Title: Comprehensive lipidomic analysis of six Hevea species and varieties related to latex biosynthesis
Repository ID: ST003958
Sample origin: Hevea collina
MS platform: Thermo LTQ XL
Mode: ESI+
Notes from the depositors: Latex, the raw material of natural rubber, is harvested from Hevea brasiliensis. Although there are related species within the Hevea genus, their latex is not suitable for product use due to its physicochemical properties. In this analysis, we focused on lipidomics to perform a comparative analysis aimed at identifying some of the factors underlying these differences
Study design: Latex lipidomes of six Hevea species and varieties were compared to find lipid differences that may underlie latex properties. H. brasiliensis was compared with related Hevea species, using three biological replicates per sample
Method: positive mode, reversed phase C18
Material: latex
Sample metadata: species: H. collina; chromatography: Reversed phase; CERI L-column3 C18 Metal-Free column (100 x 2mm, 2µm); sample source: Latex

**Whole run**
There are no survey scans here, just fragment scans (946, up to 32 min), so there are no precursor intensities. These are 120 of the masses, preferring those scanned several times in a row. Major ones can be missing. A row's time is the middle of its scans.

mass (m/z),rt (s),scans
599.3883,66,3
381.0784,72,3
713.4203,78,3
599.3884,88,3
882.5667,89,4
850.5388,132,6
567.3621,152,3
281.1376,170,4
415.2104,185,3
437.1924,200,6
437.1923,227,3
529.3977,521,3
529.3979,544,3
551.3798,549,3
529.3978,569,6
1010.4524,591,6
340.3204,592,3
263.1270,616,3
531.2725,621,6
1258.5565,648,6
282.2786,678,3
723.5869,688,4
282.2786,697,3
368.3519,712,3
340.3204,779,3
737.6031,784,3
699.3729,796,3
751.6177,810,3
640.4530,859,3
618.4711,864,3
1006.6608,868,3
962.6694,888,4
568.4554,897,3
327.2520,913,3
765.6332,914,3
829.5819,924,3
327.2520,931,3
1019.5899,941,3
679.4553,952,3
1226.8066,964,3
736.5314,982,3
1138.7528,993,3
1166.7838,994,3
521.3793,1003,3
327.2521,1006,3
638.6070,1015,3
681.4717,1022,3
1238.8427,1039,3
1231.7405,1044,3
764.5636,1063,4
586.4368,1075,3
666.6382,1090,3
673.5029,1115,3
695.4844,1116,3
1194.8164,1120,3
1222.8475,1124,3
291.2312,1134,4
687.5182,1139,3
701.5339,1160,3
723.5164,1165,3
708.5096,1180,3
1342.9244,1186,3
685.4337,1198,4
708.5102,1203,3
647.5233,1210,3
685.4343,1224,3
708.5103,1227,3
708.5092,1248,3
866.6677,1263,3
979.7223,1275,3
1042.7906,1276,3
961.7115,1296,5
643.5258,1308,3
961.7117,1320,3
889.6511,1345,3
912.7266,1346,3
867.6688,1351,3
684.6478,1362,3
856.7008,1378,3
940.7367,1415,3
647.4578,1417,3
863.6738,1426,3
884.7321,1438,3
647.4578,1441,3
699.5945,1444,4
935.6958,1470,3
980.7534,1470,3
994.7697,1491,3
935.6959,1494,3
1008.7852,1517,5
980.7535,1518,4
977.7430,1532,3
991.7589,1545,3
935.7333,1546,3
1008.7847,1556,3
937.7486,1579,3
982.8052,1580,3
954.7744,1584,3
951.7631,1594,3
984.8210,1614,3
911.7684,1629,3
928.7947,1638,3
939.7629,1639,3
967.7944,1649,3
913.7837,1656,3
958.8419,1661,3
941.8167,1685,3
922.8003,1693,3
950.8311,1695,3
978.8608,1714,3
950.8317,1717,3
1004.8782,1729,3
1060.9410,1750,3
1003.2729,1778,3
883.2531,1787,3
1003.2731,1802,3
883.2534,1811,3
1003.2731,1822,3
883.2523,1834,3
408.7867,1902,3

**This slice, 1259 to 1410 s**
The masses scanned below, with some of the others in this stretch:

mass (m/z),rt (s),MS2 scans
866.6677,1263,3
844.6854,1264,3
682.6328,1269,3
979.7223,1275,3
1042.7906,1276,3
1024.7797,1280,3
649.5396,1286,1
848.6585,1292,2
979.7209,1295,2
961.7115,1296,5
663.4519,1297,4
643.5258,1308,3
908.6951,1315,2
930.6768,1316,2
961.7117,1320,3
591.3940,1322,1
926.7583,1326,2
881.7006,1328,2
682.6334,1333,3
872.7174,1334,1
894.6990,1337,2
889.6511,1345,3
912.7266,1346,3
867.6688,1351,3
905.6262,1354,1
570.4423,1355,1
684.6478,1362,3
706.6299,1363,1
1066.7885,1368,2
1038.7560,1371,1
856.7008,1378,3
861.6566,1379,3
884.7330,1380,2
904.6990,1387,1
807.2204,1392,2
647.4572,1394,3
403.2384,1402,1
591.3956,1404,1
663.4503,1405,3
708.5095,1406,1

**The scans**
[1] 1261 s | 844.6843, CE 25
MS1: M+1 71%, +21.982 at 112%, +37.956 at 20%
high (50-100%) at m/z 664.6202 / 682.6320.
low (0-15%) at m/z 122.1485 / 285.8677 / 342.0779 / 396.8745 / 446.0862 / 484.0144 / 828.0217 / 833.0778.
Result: Likely the lipid HexCer 42:1;O4 (C48H93NO10, [M+H]+). Confidence 0.74.
Peak assignments: 682.6320 C42H84NO5+; 664.6202 C42H82NO4+

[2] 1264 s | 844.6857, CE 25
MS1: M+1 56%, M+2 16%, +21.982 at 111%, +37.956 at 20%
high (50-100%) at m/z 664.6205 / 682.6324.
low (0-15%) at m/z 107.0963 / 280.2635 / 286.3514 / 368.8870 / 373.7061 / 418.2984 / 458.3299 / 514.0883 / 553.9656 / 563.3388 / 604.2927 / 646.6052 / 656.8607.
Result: C48H94NO10+; most likely C48H93NO10 as [M+H]+. No structure assigned. This scan alone may not settle the call. Confidence 0.93.
Peak assignments: 682.6324 C42H84NO5+; 664.6205 C42H82NO4+

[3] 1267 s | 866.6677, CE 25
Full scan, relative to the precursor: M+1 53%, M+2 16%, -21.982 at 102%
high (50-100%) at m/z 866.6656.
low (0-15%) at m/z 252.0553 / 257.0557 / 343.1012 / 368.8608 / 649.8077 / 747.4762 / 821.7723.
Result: Elutes with scan 1, and the two masses fit one molecule, C48H93NO10, as [M+H]+ there and [M+Na]+ here. That would make the ion C48H93NNaO10+.

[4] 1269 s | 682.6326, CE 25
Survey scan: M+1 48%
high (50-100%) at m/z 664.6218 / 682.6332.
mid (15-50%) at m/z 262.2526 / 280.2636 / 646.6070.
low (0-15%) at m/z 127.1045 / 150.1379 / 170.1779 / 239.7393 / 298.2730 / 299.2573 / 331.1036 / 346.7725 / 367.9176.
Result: C42H84NO5+; most likely C42H83NO5 as [M+H]+. No structure assigned. Confidence 0.93.
Peak assignments: 682.6332 C42H84NO5+ precursor; 664.6218 C42H82NO4+ loss of H2O; 299.2573 C18H35O3+; 298.2730 C18H36NO2+; 262.2526 C18H32N+

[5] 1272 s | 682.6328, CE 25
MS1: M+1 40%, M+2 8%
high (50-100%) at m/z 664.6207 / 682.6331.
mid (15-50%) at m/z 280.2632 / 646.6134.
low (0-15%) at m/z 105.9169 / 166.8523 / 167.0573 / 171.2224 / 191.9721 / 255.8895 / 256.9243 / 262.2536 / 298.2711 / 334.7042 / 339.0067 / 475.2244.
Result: C42H84NO5+; most likely C42H83NO5 as [M+H]+. No structure assigned. Confidence 0.93. Class: Sphingolipids. This scan alone may not settle the call.
Peak assignments: 682.6331 C42H84NO5+ precursor; 664.6207 C42H82NO4+ loss of H2O

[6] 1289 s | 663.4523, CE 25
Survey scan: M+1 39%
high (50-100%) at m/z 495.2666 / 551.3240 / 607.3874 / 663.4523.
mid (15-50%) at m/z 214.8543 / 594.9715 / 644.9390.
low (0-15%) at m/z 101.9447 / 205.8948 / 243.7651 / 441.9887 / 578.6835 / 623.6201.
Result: Composition C42H64O4P+; not identified further. This scan alone may not settle the call.

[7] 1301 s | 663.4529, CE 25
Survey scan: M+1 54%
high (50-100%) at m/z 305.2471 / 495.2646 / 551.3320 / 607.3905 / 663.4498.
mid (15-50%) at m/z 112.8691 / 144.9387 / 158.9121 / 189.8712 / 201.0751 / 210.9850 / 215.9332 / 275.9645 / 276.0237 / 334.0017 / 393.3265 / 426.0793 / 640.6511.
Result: Composition C42H64O4P+; not identified further.

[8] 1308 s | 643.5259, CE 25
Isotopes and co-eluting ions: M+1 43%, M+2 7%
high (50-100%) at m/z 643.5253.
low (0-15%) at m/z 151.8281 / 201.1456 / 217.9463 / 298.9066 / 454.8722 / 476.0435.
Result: Likely inorganic or metal-containing ion. Confidence 0.65.

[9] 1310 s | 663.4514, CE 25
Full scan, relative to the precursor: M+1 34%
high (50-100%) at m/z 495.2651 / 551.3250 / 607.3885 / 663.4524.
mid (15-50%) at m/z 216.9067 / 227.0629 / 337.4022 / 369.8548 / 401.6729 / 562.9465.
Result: [M+H]+ of C42H63O4P, probably Tris(2,4-di-tert-butylphenyl)phosphate, CC(C)(C)c1ccc(OP(=O)(Oc2ccc(C(C)(C)C)cc2C(C)(C)C)Oc2ccc(C(C)(C)C)cc2C(C)(C)C)c(C(C)(C)C)c1.

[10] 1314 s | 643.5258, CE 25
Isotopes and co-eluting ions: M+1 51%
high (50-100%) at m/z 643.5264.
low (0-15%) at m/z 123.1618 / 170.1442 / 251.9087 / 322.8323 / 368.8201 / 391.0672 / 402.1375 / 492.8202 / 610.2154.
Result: Tentative composition C39H72NaO5+. Another ion of the same compound would help confirm this.

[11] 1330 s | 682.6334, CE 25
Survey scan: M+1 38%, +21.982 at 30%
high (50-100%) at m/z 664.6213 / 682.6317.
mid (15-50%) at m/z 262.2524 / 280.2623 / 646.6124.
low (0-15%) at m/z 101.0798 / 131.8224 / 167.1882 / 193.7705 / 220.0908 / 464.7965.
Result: C42H84NO5+; most likely C42H83NO5 as [M+H]+. No structure assigned. Confidence 0.94.
Peak assignments: 682.6317 C42H84NO5+ precursor; 664.6213 C42H82NO4+ loss of H2O; 280.2623 C18H34NO+; 262.2524 C18H32N+

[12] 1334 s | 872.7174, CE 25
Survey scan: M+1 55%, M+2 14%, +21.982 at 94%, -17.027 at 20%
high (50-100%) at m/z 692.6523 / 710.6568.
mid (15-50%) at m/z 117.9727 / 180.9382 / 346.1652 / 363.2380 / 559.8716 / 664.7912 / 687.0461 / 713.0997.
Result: Likely the lipid HexCer 44:1;O4 (C50H97NO10, [M+H]+).

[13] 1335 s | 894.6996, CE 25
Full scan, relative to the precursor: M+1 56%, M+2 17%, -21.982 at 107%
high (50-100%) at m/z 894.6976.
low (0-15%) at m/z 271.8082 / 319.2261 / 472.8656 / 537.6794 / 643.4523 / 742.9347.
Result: Elutes with scan 12, and together they fit one molecule, C50H97NO10, as [M+H]+ there and [M+Na]+ here. So this ion is probably C50H97NNaO10+.

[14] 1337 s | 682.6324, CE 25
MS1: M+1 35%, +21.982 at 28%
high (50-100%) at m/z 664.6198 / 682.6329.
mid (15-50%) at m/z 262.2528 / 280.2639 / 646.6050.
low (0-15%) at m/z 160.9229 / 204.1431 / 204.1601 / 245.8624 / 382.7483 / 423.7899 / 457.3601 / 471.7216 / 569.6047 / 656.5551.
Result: Composition C42H84NO5+; not identified further. This scan alone may not settle the call.

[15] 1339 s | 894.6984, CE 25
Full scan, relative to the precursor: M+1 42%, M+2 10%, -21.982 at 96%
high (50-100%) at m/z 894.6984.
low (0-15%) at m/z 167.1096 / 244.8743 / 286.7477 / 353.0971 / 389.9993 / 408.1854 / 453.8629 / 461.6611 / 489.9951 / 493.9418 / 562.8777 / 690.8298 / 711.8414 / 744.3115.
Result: Appears at about the same time as scan 12, and the two masses fit one molecule, C50H97NO10, as [M+H]+ there and [M+Na]+ here. That would make the ion C50H97NNaO10+.

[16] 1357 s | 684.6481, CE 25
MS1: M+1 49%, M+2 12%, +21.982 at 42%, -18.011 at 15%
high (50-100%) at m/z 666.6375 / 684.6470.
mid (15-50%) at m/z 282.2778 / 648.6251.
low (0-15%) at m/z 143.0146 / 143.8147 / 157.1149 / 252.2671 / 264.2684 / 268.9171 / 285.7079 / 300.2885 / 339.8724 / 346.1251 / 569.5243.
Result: A weak lead: Cer 42:0;O4, C42H85NO5, [M+H]+. Confidence 0.55.
Peak assignments: 684.6470 C42H86NO5+ precursor; 666.6375 C42H84NO4+ loss of H2O; 648.6251 C42H82NO3+ loss of 2 H2O; 300.2885 C18H38NO2+; 282.2778 C18H36NO+; 252.2671 C17H34N+

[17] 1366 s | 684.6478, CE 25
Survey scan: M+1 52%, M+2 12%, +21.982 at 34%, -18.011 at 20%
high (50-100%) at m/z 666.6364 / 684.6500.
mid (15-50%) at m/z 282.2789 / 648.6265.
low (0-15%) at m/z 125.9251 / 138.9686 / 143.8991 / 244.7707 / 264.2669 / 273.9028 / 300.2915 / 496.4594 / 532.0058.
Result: A weak lead: Cer 42:0;O4, C42H85NO5, [M+H]+. Confidence 0.55.
Peak assignments: 684.6500 C42H86NO5+ precursor; 666.6364 C42H84NO4+ loss of H2O; 648.6265 C42H82NO3+ loss of 2 H2O; 264.2669 C18H34N+

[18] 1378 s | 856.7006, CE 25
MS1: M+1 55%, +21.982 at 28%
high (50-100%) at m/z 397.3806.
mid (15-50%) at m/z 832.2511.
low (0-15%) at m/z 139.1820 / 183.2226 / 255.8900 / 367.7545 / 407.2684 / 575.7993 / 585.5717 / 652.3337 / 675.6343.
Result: [M+NH4]+ of C53H90O7; a weak lead is CCCCCC=CCC=CCCCCCCCC(=O)OCC1OC(OC2CCC3(C)C(=CCC4C3CCC3(C)C(C(C)CCC(CC)C(C)C)CCC43)C2)C(O)C(O)C1O or something close to it.

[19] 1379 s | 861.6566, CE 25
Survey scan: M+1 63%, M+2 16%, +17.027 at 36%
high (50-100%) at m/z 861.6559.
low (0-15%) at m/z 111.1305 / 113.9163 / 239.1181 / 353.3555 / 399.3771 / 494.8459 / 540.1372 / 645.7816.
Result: Appears at about the same time as scan 18, and the two masses fit one molecule, C53H90O7, as [M+NH4]+ there and [M+Na]+ here. The ion is then C53H90NaO7+.

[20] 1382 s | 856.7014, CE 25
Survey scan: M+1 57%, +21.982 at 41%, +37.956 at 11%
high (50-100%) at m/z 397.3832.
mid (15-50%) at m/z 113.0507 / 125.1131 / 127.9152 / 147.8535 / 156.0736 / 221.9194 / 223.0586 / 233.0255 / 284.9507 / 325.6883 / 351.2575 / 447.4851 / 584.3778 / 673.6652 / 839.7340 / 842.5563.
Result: Composition C53H94NO7+; not identified further. This scan alone may not settle the call. Much of the strong signal is not assigned to this ion.

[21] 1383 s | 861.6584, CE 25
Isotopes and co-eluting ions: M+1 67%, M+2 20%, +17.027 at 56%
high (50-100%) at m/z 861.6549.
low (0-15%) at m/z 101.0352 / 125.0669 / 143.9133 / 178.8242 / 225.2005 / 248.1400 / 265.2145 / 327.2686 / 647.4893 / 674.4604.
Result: Elutes with scan 18, and the two masses fit one molecule, C53H90O7, as [M+NH4]+ there and [M+Na]+ here. So this ion is probably C53H90NaO7+.

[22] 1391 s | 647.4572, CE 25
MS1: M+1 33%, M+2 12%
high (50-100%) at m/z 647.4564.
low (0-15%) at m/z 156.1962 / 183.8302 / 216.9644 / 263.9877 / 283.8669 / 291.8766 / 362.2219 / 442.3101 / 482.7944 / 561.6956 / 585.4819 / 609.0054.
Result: Composition C42H64O3P+; not identified further. This scan alone may not settle the call.

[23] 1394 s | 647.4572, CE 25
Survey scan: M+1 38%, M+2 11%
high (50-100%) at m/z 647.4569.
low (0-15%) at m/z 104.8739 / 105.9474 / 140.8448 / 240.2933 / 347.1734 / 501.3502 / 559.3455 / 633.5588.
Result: Composition C42H64O3P+; not identified further. This scan alone may not settle the call.

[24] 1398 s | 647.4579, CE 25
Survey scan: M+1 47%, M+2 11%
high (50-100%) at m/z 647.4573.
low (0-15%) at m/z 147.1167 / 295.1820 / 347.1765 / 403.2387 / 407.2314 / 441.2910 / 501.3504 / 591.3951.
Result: C42H64O3P+; most likely C42H63O3P as [M+H]+. No structure assigned.

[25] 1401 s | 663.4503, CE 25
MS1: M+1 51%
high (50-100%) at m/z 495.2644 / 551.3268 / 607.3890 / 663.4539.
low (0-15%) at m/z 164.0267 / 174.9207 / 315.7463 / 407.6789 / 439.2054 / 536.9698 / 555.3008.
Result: Likely Tris(2,4-di-tert-butylphenyl)phosphate, CC(C)(C)c1ccc(OP(=O)(Oc2ccc(C(C)(C)C)cc2C(C)(C)C)Oc2ccc(C(C)(C)C)cc2C(C)(C)C)c(C(C)(C)C)c1 or a close isomer (C42H63O4P, [M+H]+). Confidence 0.73. Class: Organic phosphoric acids and derivatives.
Peak assignments: 663.4539 C42H64O4P+ precursor; 607.3890 C38H56O4P+ loss of C4H8; 551.3268 C34H48O4P+; 495.2644 C30H40O4P+
Structure candidates for C42H63O4P [M+H]+, most likely first: Tris(2,4-di-tert-butylphenyl)phosphate, CC(C)(C)c1ccc(OP(=O)(Oc2ccc(C(C)(C)C)cc2C(C)(C)C)Oc2ccc(C(C)(C)C)cc2C(C)(C)C)c(C(C)(C)C)c1 0.39; tris(3,5-ditert-butylphenyl) phosphate, CC(C)(C)c1cc(OP(=O)(Oc2cc(C(C)(C)C)cc(C(C)(C)C)c2)Oc2cc(C(C)(C)C)cc(C(C)(C)C)c2)cc(C(C)(C)C)c1 0.04; something else 0.57

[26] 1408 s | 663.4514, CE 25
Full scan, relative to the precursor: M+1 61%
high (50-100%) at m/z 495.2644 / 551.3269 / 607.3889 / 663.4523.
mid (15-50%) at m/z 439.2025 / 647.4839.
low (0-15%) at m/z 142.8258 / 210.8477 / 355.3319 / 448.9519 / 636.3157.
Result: Likely Tris(2,4-di-tert-butylphenyl)phosphate, CC(C)(C)c1ccc(OP(=O)(Oc2ccc(C(C)(C)C)cc2C(C)(C)C)Oc2ccc(C(C)(C)C)cc2C(C)(C)C)c(C(C)(C)C)c1 or a close isomer (C42H63O4P, [M+H]+). Confidence 0.74. Class: Organic phosphoric acids and derivatives.
Peak assignments: 663.4523 C42H64O4P+ precursor; 607.3889 C38H56O4P+ loss of C4H8; 551.3269 C34H48O4P+; 495.2644 C30H40O4P+
Structure candidates for C42H63O4P [M+H]+, most likely first: Tris(2,4-di-tert-butylphenyl)phosphate, CC(C)(C)c1ccc(OP(=O)(Oc2ccc(C(C)(C)C)cc2C(C)(C)C)Oc2ccc(C(C)(C)C)cc2C(C)(C)C)c(C(C)(C)C)c1 0.39; tris(3,5-ditert-butylphenyl) phosphate, CC(C)(C)c1cc(OP(=O)(Oc2cc(C(C)(C)C)cc(C(C)(C)C)c2)Oc2cc(C(C)(C)C)cc(C(C)(C)C)c2)cc(C(C)(C)C)c1 0.04; something else 0.57

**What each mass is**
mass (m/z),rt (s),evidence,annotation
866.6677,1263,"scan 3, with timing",probably [M+Na]+ of the molecule that gives 844.6854 (likely HexCer 42:1;O4)
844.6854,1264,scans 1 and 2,"likely HexCer 42:1;O4, C48H93NO10 [M+H]+"
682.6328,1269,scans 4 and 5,probably C42H83NO5 [M+H]+
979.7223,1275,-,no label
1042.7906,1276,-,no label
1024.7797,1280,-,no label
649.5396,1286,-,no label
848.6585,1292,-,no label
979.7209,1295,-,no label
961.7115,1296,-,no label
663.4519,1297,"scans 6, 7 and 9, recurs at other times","likely Tris(2,4-di-tert-butylphenyl)phosphate, C42H63O4P [M+H]+, usually a lab contaminant (perhaps background, or a peak's tail)"
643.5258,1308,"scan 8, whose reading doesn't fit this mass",no label
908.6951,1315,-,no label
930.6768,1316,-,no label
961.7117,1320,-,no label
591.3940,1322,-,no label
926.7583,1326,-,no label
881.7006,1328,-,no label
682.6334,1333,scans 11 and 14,probably C42H83NO5 [M+H]+
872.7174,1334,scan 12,"likely HexCer 44:1;O4, C50H97NO10 [M+H]+"
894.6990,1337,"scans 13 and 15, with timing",probably [M+Na]+ of the molecule that gives 872.7174 (likely HexCer 44:1;O4)
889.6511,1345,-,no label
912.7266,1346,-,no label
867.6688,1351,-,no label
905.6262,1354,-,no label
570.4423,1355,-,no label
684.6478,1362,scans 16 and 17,"tentatively Cer 42:0;O4, C42H85NO5 [M+H]+"
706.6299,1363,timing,probably [M+Na]+ of the molecule that gives 684.6478 (tentatively Cer 42:0;O4)
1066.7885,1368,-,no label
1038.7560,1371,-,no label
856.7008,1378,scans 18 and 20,"tentatively CCCCCC=CCC=CCCCCCCCC(=O)OCC1OC(OC2CCC3(C)C(=CCC4C3CCC3(C)C(C(C)CCC(CC)C(C)C)CCC43)C2)C(O)C(O)C1O or an isomer, C53H90O7 [M+NH4]+"
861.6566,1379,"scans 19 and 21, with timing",probably [M+Na]+ of the molecule that gives 856.7008 (C53H90O7)
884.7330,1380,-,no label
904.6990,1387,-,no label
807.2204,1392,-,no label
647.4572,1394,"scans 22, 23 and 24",probably C42H63O3P [M+H]+
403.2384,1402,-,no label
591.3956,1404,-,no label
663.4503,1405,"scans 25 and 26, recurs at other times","likely Tris(2,4-di-tert-butylphenyl)phosphate or an isomer, C42H63O4P [M+H]+, usually a lab contaminant (perhaps background, or a peak's tail)"
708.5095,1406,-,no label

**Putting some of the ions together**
- At 1264 s, 2 masses probably come from one molecule, likely HexCer 42:1;O4 (C48H93NO10): 844.6854 [M+H]+ and 866.6677 [M+Na]+.
- At 1334 s, 2 masses probably come from one molecule, likely HexCer 44:1;O4 (C50H97NO10): 872.7174 [M+H]+ and 894.6990 [M+Na]+.
- At 1362 s, 2 masses probably come from one molecule, tentatively Cer 42:0;O4 (C42H85NO5): 684.6478 [M+H]+ and 706.6299 [M+Na]+.
- At 1378 s, 2 masses probably come from one molecule, tentatively CCCCCC=CCC=CCCCCCCCC(=O)OCC1OC(OC2CCC3(C)C(=CCC4C3CCC3(C)C(C(C)CCC(CC)C(C)C)CCC43)C2)C(O)C(O)C1O or an isomer (C53H90O7): 856.7008 [M+NH4]+ and 861.6566 [M+Na]+.